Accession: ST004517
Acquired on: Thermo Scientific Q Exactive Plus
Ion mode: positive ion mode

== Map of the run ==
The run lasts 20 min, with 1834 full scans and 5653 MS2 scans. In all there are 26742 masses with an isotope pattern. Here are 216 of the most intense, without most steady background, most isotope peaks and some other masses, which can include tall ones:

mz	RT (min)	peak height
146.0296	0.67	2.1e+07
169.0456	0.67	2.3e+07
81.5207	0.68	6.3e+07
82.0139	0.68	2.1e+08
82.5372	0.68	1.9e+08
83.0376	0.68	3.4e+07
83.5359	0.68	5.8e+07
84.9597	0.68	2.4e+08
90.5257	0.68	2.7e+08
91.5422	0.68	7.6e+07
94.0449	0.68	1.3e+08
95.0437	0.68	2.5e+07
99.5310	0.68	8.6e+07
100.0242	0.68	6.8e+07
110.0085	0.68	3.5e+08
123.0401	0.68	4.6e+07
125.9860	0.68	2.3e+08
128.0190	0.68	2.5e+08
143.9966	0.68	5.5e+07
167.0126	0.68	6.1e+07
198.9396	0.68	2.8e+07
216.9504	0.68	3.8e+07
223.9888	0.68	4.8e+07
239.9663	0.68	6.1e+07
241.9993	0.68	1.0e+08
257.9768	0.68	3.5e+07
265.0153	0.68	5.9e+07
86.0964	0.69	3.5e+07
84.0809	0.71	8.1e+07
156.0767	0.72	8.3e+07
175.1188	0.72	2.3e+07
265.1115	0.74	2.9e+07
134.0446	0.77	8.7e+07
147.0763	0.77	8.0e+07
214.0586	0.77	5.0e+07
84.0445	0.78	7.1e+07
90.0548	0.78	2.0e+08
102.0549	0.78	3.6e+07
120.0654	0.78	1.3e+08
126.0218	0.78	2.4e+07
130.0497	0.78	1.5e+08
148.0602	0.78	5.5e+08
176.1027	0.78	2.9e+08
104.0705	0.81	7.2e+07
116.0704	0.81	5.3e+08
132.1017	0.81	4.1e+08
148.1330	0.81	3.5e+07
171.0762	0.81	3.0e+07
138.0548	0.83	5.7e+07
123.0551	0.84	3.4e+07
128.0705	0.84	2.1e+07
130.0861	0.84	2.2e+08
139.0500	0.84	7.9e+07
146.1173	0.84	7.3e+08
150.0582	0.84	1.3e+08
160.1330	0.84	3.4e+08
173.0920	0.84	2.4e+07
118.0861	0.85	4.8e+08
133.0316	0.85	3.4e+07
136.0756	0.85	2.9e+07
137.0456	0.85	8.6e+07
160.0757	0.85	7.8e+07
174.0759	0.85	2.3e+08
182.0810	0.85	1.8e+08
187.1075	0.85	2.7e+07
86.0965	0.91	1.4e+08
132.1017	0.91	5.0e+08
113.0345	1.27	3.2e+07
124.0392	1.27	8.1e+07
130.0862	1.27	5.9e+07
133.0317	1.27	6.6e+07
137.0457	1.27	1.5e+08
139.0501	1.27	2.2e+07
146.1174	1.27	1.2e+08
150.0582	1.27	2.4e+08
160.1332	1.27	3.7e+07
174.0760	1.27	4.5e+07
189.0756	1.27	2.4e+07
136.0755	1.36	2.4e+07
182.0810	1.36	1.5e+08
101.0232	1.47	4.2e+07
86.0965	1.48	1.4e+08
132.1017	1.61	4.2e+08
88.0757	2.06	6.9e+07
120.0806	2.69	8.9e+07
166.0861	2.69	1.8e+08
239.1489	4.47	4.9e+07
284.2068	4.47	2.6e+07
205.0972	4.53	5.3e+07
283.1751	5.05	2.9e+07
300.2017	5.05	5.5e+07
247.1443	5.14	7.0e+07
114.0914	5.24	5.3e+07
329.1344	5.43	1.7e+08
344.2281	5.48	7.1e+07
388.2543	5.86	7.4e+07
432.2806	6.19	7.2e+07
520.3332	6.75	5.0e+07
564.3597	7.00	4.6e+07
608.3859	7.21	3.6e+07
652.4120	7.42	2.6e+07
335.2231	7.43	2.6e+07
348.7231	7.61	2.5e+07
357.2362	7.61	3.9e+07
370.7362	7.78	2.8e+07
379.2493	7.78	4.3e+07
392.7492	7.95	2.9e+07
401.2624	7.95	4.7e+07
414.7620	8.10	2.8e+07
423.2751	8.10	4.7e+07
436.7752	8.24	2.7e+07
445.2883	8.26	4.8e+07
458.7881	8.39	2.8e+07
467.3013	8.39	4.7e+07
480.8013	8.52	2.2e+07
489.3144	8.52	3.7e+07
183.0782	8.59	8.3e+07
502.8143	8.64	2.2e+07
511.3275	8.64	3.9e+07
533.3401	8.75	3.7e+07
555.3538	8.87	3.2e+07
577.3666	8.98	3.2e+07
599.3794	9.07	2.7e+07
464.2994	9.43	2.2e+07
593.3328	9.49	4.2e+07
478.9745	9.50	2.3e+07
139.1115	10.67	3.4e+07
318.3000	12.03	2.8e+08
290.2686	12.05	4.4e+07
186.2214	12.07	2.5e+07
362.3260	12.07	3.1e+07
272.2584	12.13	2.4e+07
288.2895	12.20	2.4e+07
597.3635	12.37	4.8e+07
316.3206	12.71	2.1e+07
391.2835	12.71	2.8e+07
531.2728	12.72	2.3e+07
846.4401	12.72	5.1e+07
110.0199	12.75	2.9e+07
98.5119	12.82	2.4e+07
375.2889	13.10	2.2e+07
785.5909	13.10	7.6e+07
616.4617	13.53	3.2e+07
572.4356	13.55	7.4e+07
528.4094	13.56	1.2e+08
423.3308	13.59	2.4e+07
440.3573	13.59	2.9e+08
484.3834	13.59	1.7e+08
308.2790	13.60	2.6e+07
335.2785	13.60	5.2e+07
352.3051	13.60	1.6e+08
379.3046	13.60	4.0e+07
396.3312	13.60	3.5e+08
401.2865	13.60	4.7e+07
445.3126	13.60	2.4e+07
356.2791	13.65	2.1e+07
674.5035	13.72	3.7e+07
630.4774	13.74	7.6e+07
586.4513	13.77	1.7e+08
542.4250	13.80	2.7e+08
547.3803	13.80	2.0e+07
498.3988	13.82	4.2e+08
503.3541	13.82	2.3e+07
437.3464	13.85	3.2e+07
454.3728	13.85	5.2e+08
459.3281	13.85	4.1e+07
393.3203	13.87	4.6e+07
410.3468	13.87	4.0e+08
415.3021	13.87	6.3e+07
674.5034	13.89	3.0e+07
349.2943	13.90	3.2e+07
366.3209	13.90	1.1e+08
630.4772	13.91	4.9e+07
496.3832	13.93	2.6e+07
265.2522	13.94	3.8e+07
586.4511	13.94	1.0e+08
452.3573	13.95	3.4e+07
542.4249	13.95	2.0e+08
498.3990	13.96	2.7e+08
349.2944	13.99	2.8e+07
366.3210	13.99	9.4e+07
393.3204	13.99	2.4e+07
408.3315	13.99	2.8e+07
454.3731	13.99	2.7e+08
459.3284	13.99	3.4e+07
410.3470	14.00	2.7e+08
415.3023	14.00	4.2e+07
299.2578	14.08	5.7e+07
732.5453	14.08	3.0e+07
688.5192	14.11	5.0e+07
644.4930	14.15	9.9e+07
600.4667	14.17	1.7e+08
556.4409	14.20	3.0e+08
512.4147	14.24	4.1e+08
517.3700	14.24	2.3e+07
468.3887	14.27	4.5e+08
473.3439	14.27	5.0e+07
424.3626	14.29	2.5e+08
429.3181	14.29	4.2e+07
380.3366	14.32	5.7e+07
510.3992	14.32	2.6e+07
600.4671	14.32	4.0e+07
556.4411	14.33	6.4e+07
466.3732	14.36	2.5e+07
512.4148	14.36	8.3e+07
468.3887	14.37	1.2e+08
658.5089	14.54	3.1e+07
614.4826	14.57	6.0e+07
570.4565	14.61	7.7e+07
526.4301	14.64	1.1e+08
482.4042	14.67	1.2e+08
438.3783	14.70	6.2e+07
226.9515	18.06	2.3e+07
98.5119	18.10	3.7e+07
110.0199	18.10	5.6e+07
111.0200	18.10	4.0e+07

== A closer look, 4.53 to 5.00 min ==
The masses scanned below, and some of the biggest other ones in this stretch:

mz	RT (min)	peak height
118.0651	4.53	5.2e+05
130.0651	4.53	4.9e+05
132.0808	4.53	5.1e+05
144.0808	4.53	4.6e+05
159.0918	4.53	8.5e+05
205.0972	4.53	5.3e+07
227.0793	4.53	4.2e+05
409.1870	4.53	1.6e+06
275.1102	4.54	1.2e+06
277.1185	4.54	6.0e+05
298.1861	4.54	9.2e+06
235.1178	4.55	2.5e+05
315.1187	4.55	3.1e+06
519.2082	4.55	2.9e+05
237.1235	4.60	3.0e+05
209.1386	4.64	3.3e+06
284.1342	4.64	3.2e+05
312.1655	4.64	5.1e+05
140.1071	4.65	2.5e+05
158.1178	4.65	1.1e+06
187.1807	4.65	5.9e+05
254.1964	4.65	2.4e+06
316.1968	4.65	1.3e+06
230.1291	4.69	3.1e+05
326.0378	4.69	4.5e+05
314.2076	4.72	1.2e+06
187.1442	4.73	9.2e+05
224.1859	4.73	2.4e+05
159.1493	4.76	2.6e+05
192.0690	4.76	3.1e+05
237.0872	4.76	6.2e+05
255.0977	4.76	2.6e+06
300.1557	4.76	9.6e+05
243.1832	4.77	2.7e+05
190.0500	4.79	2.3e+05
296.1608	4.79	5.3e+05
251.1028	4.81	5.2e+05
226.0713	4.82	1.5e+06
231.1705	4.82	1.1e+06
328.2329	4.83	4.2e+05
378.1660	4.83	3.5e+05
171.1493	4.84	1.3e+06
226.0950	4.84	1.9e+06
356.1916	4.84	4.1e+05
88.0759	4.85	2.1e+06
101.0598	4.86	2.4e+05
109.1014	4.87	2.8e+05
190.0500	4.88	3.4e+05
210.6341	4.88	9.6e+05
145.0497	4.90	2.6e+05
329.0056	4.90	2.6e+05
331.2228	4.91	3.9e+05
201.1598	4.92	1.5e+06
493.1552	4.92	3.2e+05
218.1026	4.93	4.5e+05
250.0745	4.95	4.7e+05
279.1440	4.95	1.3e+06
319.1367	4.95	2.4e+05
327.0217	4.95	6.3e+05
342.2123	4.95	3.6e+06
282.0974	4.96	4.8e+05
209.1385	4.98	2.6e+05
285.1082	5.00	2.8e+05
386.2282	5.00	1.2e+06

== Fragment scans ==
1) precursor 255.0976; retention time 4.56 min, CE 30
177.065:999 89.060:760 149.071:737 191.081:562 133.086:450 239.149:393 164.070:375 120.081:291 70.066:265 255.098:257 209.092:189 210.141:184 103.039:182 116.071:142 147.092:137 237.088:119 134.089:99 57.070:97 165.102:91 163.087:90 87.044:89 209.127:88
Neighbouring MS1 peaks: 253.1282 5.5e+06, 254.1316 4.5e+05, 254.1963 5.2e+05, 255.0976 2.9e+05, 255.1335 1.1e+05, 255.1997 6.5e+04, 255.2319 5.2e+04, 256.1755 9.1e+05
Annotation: Ion formula C11H15N2O5+; adduct and structure open. Confidence 1.00.
Peak assignments:
  57.070 C4H9+
  70.066 C4H8N+
  87.044 C4H7O2+
  89.060 C4H9O2+
  103.039 C4H7O3+
  116.071 C5H10NO2+
  120.081 C8H10N+
  147.092 C9H11N2+
  149.071 C8H9N2O+
  163.087 C9H11N2O+ (loss of C2H4O4)
  164.070 C9H10NO2+ (loss of C2H5NO3)
  165.102 C9H13N2O+ (loss of C2H2O4)
  177.065 C9H9N2O2+ (loss of C2H6O3)
  191.081 C10H11N2O2+ (loss of CH2O2 + H2O)
  209.092 C10H13N2O3+ (loss of CH2O2)
  237.088 C11H13N2O4+ (loss of H2O)
  255.098 C11H15N2O5+ precursor

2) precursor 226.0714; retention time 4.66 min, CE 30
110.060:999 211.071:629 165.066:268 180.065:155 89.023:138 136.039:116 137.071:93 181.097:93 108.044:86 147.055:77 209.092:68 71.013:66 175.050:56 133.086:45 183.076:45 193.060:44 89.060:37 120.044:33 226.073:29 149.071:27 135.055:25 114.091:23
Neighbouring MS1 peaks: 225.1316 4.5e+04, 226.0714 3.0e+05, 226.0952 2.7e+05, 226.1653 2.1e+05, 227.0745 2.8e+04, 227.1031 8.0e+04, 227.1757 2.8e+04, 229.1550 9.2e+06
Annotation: Best ion formula, uncertain: C10H12NO5+. This ion alone may not settle the call. Confidence 0.72. The spectrum may be mixed.
Peak assignments:
  71.013 C3H3O2+
  89.023 C3H5O3+
  108.044 C6H6NO+
  110.060 C6H8NO+
  136.039 C7H6NO2+ (loss of C3H6O3)
  180.065 C9H10NO3+ (loss of CH2O2)
  226.073 C10H12NO5+ precursor

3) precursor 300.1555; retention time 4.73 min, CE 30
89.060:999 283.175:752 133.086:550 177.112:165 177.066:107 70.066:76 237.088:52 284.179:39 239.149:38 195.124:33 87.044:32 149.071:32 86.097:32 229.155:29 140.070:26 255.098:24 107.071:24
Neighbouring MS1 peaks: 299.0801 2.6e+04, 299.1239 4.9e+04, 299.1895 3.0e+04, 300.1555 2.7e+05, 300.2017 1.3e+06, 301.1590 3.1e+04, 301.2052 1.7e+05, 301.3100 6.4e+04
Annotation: Ion formula C13H22N3O5+; adduct and structure open. This ion alone may not settle the call. Confidence 0.91.
Peak assignments:
  70.066 C4H8N+
  89.060 C4H9O2+
  177.112 C8H17O4+
  237.088 C11H13N2O4+

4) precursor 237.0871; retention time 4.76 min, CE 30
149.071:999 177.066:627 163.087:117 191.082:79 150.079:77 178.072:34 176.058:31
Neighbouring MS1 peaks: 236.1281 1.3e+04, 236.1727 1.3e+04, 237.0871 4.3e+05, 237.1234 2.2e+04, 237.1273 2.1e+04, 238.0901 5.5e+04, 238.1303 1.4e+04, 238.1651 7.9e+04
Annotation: C11H13N2O4+; most likely C11H12N2O4 as [M+H]+. No structure assigned. Confidence 0.97.
Possible structures for C11H12N2O4 [M+H]+ (probability):
  COc1ccc2c(c1)NC(CC(=O)O)C(=O)N2 0.13
  COc1cccc2c1NC(CC(=O)O)C(=O)N2 0.08
  COc1cccc2c1NC(=O)C(CC(=O)O)N2 0.07
  2-(6-methoxy-3-oxo-2,4-dihydroquinoxalin-1-yl)acetic acid, COc1ccc2c(c1)NC(=O)CN2CC(=O)O 0.05
  2-(5-methoxy-3-oxo-2,4-dihydroquinoxalin-1-yl)acetic acid, COc1cccc2c1NC(=O)CN2CC(=O)O 0.04
  something else 0.63
Peak assignments:
  149.071 C8H9N2O+ (loss of C3H4O3)
  163.087 C9H11N2O+ (loss of C2H2O3)
  177.066 C9H9N2O2+ (loss of C2H4O2)
  191.082 C10H11N2O2+ (loss of CH2O2)

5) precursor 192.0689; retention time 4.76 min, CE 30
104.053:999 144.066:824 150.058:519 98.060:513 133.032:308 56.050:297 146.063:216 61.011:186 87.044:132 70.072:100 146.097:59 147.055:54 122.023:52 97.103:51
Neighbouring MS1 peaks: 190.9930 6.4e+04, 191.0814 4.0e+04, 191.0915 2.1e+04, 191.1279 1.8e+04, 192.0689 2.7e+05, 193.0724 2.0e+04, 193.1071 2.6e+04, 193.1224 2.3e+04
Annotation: Level 2: N-acetyl-dl-methionine | C7H13NO3S | [M+H]+ | CSCCC(NC(C)=O)C(=O)O Ambiguous: CCCC(=O)NC(CS)C(=O)O fits too.
Peak assignments:
  56.050 C3H6N+
  61.011 C2H5S+
  98.060 C5H8NO+ (loss of C2H6O2S)
  104.053 C4H10NS+ (loss of C3H4O3)
  133.032 C5H9O2S+ (loss of C2H5NO)
  144.066 C6H10NO3+ (loss of CH4S)
  146.063 C6H12NOS+ (loss of CH2O2)
  150.058 C5H12NO2S+ (loss of C2H2O)

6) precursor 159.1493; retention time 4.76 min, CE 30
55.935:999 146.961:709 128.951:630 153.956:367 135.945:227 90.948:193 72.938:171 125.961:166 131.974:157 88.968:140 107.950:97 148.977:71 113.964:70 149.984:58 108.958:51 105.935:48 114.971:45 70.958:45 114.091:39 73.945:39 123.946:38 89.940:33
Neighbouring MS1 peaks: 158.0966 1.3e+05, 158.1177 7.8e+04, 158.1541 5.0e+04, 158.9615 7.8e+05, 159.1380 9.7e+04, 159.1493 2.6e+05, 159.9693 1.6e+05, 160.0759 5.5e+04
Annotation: Best ion formula, uncertain: C8H19N2O+. Possibly formed in the source. Some main peaks are unassigned, so the spectrum may be mixed. The spectrum may be mixed.

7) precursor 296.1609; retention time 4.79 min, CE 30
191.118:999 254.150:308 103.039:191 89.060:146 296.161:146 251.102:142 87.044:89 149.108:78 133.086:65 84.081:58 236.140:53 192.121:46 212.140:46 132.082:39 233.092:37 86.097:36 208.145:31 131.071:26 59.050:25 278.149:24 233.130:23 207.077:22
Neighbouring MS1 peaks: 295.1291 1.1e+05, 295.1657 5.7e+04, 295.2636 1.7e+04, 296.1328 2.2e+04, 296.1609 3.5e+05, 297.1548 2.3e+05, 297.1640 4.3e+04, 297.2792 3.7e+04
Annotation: Neutral losses: C2H2O to 254.150, C2H7N to 251.102. Ranked ion formulas (unconfirmed): C14H22N3O4+, score 0.70. The first would be C14H21N3O4 as [M+H]+. Under C14H22N3O4+: fragments: 254.150 C12H20N3O3+, 251.102 C12H15N2O4+, 236.140 C12H18N3O2+, 212.140 C10H18N3O2+, 191.118 C11H15N2O+, 149.108 C9H13N2+, 103.039 C4H7O3+, 87.044 C4H7O2+, 84.081 C5H10N+. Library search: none.

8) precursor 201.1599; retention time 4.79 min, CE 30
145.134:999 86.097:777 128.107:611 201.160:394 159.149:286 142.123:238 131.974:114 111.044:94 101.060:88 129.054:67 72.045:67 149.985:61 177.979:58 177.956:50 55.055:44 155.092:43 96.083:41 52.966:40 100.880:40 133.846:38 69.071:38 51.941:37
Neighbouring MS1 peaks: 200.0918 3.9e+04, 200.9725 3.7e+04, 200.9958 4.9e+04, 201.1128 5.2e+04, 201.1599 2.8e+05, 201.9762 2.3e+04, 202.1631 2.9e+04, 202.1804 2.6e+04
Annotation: Level 3: C10H20N2O2 | [M+H]+ | CCC(=O)NCCCCCNC(C)=O or isomer.
Peak assignments:
  69.071 C5H9+
  72.045 C3H6NO+
  86.097 C5H12N+
  128.107 C7H14NO+ (loss of C3H7NO)
  142.123 C8H16NO+ (loss of C2H5NO)
  145.134 C7H17N2O+ (loss of C3H4O)
  159.149 C8H19N2O+ (loss of C2H2O)
  201.160 C10H21N2O2+ precursor

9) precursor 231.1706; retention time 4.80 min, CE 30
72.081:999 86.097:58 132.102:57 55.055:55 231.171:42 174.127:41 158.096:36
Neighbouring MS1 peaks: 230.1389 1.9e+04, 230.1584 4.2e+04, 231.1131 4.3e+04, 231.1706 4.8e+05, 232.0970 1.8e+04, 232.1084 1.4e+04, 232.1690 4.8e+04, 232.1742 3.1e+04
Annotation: C11H23N2O3+; most likely C11H22N2O3 as [M+H]+. No structure assigned. Confidence 1.00.
Possible structures for C11H22N2O3 [M+H]+ (probability):
  Valylleucine, CC(C)CC(NC(=O)C(N)C(C)C)C(=O)O 0.08
  ValylIsoleucine, CCC(C)C(NC(=O)C(N)C(C)C)C(=O)O 0.05
  something else 0.87
Peak assignments:
  55.055 C4H7+
  72.081 C4H10N+
  86.097 C5H12N+
  132.102 C6H14NO2+ (loss of C5H9NO)
  231.171 C11H23N2O3+ precursor

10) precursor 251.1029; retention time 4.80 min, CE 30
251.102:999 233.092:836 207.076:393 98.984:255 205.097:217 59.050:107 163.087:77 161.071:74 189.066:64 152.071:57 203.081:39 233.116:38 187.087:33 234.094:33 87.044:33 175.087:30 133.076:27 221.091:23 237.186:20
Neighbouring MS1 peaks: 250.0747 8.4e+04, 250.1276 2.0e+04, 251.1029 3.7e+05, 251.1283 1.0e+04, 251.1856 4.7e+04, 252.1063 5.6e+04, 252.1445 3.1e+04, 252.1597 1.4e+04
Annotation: Ion formula C12H15N2O4+; adduct and structure open. Confidence 1.00.
Peak assignments:
  59.050 C3H7O+
  152.071 C8H10NO2+ (loss of C4H5NO2)
  161.071 C9H9N2O+ (loss of C3H6O3)
  163.087 C9H11N2O+ (loss of C3H4O3)
  189.066 C10H9N2O2+ (loss of C2H6O2)
  203.081 C11H11N2O2+ (loss of CH4O2)
  205.097 C11H13N2O2+ (loss of CH2O2)
  207.076 C10H11N2O3+ (loss of C2H4O)
  233.092 C12H13N2O3+ (loss of H2O)
  251.102 C12H15N2O4+ precursor

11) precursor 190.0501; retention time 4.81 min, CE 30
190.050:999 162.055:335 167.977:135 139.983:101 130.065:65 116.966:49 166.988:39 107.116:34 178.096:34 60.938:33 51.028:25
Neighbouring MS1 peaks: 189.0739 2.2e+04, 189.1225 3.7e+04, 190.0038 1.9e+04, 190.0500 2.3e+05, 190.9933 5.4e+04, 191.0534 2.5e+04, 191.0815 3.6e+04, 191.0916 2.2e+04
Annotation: [M+H]+ of C10H7NO3, probably Kynurenic acid, O=C(O)c1cc(=O)c2ccccc2[nH]1. Confidence 0.75.
Possible structures for C10H7NO3 [M+H]+ (probability):
  Kynurenic acid, O=C(O)c1cc(=O)c2ccccc2[nH]1 0.75
  something else 0.25
Peak assignments:
  162.055 C9H8NO2+ (loss of CO)
  190.050 C10H8NO3+ precursor

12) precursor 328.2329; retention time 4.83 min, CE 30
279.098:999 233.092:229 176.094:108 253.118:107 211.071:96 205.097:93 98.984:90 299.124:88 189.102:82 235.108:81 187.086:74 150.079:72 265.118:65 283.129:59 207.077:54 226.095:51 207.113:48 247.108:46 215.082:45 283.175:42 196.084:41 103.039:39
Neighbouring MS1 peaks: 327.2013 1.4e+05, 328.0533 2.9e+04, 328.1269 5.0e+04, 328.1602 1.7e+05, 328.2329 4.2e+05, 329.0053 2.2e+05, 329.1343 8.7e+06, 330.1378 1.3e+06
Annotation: Best ion formula, uncertain: C14H34NO7+. The call may need more than this one scan. Some main peaks are unassigned, so the spectrum may be mixed.

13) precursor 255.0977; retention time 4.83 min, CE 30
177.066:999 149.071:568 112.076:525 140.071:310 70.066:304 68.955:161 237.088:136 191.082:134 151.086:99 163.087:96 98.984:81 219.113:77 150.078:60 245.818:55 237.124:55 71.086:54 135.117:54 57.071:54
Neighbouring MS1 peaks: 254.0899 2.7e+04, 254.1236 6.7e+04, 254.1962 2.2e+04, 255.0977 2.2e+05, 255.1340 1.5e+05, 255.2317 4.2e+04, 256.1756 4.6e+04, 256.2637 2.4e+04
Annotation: Ion formula C11H15N2O5+; adduct and structure open. Confidence 0.99.
Peak assignments:
  57.071 C4H9+
  70.066 C4H8N+
  71.086 C5H11+
  112.076 C6H10NO+
  135.117 C10H15+
  140.071 C7H10NO2+
  149.071 C8H9N2O+
  151.086 C8H11N2O+
  163.087 C9H11N2O+ (loss of C2H4O4)
  177.066 C9H9N2O2+ (loss of C2H6O3)
  191.082 C10H11N2O2+ (loss of CH2O2 + H2O)
  237.088 C11H13N2O4+ (loss of H2O)

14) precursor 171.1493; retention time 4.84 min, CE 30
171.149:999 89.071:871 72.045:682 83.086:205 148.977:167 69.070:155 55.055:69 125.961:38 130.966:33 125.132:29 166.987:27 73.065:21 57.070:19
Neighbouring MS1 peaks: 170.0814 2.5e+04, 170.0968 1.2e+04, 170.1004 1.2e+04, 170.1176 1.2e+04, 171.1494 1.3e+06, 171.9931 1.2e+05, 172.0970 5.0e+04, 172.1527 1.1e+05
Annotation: C9H19N2O+; most likely C9H18N2O as [M+H]+. No structure assigned. Confidence 0.89.
Possible structures for C9H18N2O [M+H]+ (probability):
  3-Cyclohexyl-1,1-dimethylurea, CN(C)C(=O)NC1CCCCC1 0.28
  something else 0.72
Peak assignments:
  55.055 C4H7+
  69.070 C5H9+
  72.045 C3H6NO+ (loss of C6H13N)
  83.086 C6H11+ (loss of C3H8N2O)
  89.071 C3H9N2O+ (loss of C6H10)
  171.149 C9H19N2O+ precursor

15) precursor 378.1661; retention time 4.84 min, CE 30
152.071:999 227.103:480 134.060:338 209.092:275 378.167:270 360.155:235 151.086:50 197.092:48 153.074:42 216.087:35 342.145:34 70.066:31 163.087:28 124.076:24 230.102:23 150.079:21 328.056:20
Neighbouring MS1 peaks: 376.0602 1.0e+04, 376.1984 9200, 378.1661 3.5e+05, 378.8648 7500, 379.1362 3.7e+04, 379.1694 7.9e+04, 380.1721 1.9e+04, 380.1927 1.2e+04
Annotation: C18H24N3O6+; most likely C18H23N3O6 as [M+H]+. No structure assigned. Confidence 0.87.
Peak assignments:
  134.060 C8H8NO+
  151.086 C8H11N2O+
  152.071 C8H10NO2+
  197.092 C9H13N2O3+
  209.092 C10H13N2O3+
  227.103 C10H15N2O4+
  360.155 C18H22N3O5+ (loss of H2O)
  378.167 C18H24N3O6+ precursor

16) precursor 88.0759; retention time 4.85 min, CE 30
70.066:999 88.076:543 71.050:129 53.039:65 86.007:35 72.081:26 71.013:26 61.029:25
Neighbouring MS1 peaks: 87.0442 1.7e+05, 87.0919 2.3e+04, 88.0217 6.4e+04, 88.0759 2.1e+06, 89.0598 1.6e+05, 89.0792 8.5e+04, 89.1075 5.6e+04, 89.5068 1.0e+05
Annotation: C4H10NO+; most likely C4H9NO as [M+H]+. No structure assigned. Confidence 0.94.
Possible structures for C4H9NO [M+H]+ (probability):
  3-iminobutan-2-ol, CC(=N)C(C)O 0.13
  4-iminobutan-2-ol, CC(O)CC=N 0.08
  4-iminobutan-1-ol, N=CCCCO 0.05
  something else 0.74
Peak assignments:
  53.039 C4H5+ (loss of H2O + NH3)
  70.066 C4H8N+ (loss of H2O)
  71.050 C4H7O+ (loss of NH3)
  88.076 C4H10NO+ precursor

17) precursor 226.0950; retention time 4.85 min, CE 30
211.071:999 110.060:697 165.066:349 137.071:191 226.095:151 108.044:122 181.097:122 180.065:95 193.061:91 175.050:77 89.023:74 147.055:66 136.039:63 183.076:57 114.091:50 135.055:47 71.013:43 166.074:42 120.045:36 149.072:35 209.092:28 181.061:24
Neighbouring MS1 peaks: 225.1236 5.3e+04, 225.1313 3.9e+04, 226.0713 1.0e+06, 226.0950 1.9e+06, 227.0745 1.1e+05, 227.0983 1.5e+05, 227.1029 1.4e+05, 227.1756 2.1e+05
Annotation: By mass alone: 137.071 C7H9N2O+, 114.091 C6H12NO+, 110.060 C6H8NO+, 108.044 C6H6NO+, 89.023 C3H5O3+. No confident formula. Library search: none.

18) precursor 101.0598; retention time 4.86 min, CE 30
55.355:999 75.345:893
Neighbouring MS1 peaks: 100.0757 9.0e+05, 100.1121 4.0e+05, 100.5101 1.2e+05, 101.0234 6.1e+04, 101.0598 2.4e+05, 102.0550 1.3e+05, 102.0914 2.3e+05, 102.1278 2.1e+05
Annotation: Best ion formula, uncertain: C5H9O2+. A better scan would help confirm this. Some main peaks are unassigned, so the spectrum may be mixed. The spectrum may be mixed.

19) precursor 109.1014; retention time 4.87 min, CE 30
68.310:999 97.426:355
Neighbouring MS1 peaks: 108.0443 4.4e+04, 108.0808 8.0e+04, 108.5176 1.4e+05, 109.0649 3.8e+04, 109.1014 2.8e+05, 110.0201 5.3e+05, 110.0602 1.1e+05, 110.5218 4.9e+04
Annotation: Best ion formula, uncertain: C8H13+. Possibly formed in the source. Some main peaks are unassigned, so the spectrum may be mixed. The spectrum may be mixed.

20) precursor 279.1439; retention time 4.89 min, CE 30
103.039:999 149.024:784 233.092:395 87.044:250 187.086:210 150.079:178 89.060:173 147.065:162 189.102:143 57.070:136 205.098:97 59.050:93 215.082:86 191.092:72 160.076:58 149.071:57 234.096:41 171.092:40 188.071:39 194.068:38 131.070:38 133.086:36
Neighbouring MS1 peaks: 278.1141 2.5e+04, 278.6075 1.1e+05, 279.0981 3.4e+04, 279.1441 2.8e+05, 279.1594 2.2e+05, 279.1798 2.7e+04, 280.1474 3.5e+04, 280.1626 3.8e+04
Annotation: Ion formula C12H23O7+; adduct and structure open. Confidence 0.99.
Possible structures for C12H22O7 [M+H]+ (probability):
  1,4,7,10,13,16-hexaoxacyclooctadecan-2-one, O=C1COCCOCCOCCOCCOCCO1 0.44
  C1=COCCOOCCOCCOCCOCCO1 (in silico) 0.03
  something else 0.53
Peak assignments:
  57.070 C4H9+
  59.050 C3H7O+
  87.044 C4H7O2+
  89.060 C4H9O2+
  103.039 C4H7O3+
  147.065 C6H11O4+
  149.024 C8H5O3+
  191.092 C8H15O5+ (loss of C4H8O2)

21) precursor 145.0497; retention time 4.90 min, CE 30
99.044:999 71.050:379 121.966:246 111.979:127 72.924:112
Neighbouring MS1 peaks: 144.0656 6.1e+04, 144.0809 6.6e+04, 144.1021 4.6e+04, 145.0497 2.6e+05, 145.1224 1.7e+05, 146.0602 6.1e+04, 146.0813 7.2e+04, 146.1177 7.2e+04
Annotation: Ion formula C6H9O4+; adduct and structure open. Confidence 1.00.
Peak assignments:
  71.050 C4H7O+ (loss of C2H2O3)
  99.044 C5H7O2+ (loss of CH2O2)

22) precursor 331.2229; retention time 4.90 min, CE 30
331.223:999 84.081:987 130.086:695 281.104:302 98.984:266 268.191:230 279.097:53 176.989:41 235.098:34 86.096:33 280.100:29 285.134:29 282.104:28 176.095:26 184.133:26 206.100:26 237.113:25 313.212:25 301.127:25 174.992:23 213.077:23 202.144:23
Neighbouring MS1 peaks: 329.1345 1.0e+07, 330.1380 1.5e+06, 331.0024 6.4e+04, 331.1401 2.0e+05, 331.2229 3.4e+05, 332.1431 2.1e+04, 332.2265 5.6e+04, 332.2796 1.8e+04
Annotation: C16H31N2O5+; most likely C16H30N2O5 as [M+H]+. No structure assigned. Confidence 0.91. Class: Carboxylic acids and derivatives. A better scan would help confirm this.
Possible structures for C16H30N2O5 [M+H]+ (probability):
  NC(CCCCNC(=O)CCCCCCCCC(=O)O)C(=O)O (in silico) 0.11
  NCCCCC(NC(=O)CCCCCCCCC(=O)O)C(=O)O (in silico) 0.07
  something else 0.82
Peak assignments:
  84.081 C5H10N+
  130.086 C6H12NO2+
  268.191 C15H26NO3+ (loss of CH5NO2)
  331.223 C16H31N2O5+ precursor

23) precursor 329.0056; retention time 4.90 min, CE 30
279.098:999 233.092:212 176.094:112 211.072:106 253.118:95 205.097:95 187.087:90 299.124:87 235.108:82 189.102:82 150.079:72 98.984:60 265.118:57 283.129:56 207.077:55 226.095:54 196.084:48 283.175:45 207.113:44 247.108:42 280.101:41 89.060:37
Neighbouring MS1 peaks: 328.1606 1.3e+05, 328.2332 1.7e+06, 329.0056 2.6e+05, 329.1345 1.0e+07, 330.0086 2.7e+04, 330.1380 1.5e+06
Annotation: Best ion formula, uncertain: C9H19Cl3O4P+. What was isolated is the M+2 isotope of that ion. The spectrum may be mixed.

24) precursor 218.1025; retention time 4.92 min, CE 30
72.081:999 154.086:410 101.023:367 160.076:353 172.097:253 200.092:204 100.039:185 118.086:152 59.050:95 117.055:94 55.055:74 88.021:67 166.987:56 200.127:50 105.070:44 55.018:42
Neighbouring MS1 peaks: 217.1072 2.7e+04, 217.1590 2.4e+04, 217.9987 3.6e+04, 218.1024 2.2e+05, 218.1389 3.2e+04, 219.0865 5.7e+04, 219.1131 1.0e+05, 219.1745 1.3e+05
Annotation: [M+H]+ of C9H15NO5, probably 2-(3-carboxypropanoylamino)-3-methylbutanoic acid, CC(C)C(NC(=O)CCC(=O)O)C(=O)O. Confidence 0.71.
Possible structures for C9H15NO5 [M+H]+ (probability):
  2-(3-carboxypropanoylamino)-3-methylbutanoic acid, CC(C)C(NC(=O)CCC(=O)O)C(=O)O 0.71
  something else 0.29
Peak assignments:
  55.018 C3H3O+
  55.055 C4H7+
  59.050 C3H7O+
  72.081 C4H10N+ valine immonium
  100.039 C4H6NO2+
  101.023 C4H5O3+
  105.070 C8H9+
  117.055 C5H9O3+
  118.086 C5H12NO2+
  154.086 C8H12NO2+ (loss of CH2O2 + H2O)
  172.097 C8H14NO3+ (loss of CH2O2)
  200.092 C9H14NO4+ (loss of H2O)

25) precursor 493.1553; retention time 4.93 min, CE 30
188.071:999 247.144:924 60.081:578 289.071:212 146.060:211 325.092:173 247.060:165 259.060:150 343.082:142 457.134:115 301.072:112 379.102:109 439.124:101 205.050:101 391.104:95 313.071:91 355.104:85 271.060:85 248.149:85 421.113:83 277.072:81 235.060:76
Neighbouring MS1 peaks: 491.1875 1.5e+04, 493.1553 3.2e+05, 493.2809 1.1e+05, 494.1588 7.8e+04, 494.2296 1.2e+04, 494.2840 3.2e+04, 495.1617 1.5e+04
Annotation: Neutral losses: 2 H2O to 457.134, 3 H2O to 439.124. By mass alone: 60.081 C3H10N+. No confident formula. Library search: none.

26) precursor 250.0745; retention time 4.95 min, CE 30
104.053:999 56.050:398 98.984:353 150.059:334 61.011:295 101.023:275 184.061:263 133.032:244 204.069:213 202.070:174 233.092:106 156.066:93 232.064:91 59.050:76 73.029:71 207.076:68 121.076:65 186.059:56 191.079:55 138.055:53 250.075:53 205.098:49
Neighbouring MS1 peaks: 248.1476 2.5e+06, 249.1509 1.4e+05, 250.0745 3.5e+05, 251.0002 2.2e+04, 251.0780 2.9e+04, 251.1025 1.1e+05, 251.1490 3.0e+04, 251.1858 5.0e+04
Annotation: [M+H]+ of C9H15NO5S, probably N-succinyl methionine, CSCCC(NC(=O)CCC(=O)O)C(=O)O. Confidence 0.74.
Possible structures for C9H15NO5S [M+H]+ (probability):
  N-succinyl methionine, CSCCC(NC(=O)CCC(=O)O)C(=O)O 0.74
  something else 0.26
Peak assignments:
  56.050 C3H6N+
  59.050 C3H7O+
  61.011 C2H5S+
  73.029 C3H5O2+
  101.023 C4H5O3+
  104.053 C4H10NS+
  133.032 C5H9O2S+
  138.055 C7H8NO2+
  150.059 C5H12NO2S+
  156.066 C7H10NO3+ (loss of C2H6O2S)
  184.061 C8H10NO4+
  186.059 C8H12NO2S+ (loss of CH2O2 + H2O)
  202.070 C8H12NO5+ (loss of CH4S)
  204.069 C8H14NO3S+ (loss of CH2O2)
  232.064 C9H14NO4S+ (loss of H2O)
  250.075 C9H16NO5S+ precursor

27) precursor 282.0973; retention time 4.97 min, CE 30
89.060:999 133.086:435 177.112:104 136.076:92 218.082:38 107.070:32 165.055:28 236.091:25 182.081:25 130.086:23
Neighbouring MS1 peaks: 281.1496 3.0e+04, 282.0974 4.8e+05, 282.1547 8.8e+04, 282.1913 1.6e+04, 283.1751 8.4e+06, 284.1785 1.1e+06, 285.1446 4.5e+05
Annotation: Ion formula C13H16NO6+; adduct and structure open. Confidence 0.98.
Peak assignments:
  89.060 C4H9O2+
  136.076 C8H10NO+

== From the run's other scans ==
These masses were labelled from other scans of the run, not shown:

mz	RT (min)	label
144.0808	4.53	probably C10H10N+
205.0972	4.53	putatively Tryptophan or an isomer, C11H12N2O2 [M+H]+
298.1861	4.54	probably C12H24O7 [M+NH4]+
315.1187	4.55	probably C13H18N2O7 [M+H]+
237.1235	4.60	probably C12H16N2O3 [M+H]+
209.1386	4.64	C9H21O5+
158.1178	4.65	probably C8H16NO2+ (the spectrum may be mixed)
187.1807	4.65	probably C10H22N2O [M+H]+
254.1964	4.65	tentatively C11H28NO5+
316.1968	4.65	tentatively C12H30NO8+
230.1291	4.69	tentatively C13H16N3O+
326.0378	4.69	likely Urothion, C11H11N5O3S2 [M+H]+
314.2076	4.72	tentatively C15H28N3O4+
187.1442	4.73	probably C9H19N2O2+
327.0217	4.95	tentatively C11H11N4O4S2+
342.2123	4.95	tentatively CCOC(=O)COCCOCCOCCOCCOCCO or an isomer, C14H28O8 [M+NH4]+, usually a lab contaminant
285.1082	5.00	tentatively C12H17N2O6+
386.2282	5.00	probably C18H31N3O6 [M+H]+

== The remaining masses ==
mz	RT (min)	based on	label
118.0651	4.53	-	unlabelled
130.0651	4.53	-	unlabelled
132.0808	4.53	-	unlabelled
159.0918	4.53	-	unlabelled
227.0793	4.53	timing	probably [M+Na]+ of the molecule that gives 205.0972 (putatively Tryptophan or an isomer)
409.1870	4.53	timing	probably [2M+H]+ of the molecule that gives 205.0972 (putatively Tryptophan or an isomer)
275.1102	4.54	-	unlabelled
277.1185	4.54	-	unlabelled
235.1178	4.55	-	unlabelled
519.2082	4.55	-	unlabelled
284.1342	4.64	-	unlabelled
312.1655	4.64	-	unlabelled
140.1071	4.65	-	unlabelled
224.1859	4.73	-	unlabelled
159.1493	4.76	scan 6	tentatively C8H19N2O+ (the spectrum may be mixed)
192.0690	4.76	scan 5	putatively N-acetyl-dl-methionine or an isomer, C7H13NO3S [M+H]+
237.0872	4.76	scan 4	probably C11H12N2O4 [M+H]+
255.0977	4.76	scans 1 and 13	C11H15N2O5+
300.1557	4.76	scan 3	probably C13H22N3O5+
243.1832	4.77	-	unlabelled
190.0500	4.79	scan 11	likely Kynurenic acid, C10H7NO3 [M+H]+
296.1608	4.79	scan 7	unlabelled
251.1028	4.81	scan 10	C12H15N2O4+
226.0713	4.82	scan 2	tentatively C10H12NO5+ (the spectrum may be mixed)
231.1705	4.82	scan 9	probably C11H22N2O3 [M+H]+
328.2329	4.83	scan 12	tentatively C14H34NO7+ (the spectrum may be mixed)
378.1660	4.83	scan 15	probably C18H23N3O6 [M+H]+
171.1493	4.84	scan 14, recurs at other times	probably C9H18N2O [M+H]+ (perhaps background, or a peak's tail)
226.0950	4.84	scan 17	unlabelled
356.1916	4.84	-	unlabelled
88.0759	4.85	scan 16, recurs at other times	probably C4H9NO [M+H]+ (perhaps background, or a peak's tail)
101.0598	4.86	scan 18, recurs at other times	tentatively C5H9O2+ (the spectrum may be mixed) (perhaps background, or a peak's tail)
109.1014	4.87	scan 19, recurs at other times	tentatively C8H13+ (the spectrum may be mixed) (perhaps background, or a peak's tail)
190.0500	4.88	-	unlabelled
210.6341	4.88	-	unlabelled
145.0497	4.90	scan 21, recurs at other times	C6H9O4+ (perhaps background, or a peak's tail)
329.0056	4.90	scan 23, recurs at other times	perhaps an isotope peak of C9H19Cl3O4P+ (perhaps background, or a peak's tail)
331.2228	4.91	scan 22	probably C16H30N2O5 [M+H]+
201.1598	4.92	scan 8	tentatively CCC(=O)NCCCCCNC(C)=O or an isomer, C10H20N2O2 [M+H]+
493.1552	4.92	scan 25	unlabelled
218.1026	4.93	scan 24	likely 2-(3-carboxypropanoylamino)-3-methylbutanoic acid, C9H15NO5 [M+H]+
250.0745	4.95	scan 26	likely N-succinyl methionine, C9H15NO5S [M+H]+
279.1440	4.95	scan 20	C12H23O7+
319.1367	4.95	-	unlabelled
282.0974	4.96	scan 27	C13H16NO6+
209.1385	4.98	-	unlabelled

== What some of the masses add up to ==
- At 4.53 min, 3 masses probably come from one molecule, putatively Tryptophan or an isomer (C11H12N2O2): 205.0972 [M+H]+, 227.0793 [M+Na]+ and 409.1870 [2M+H]+.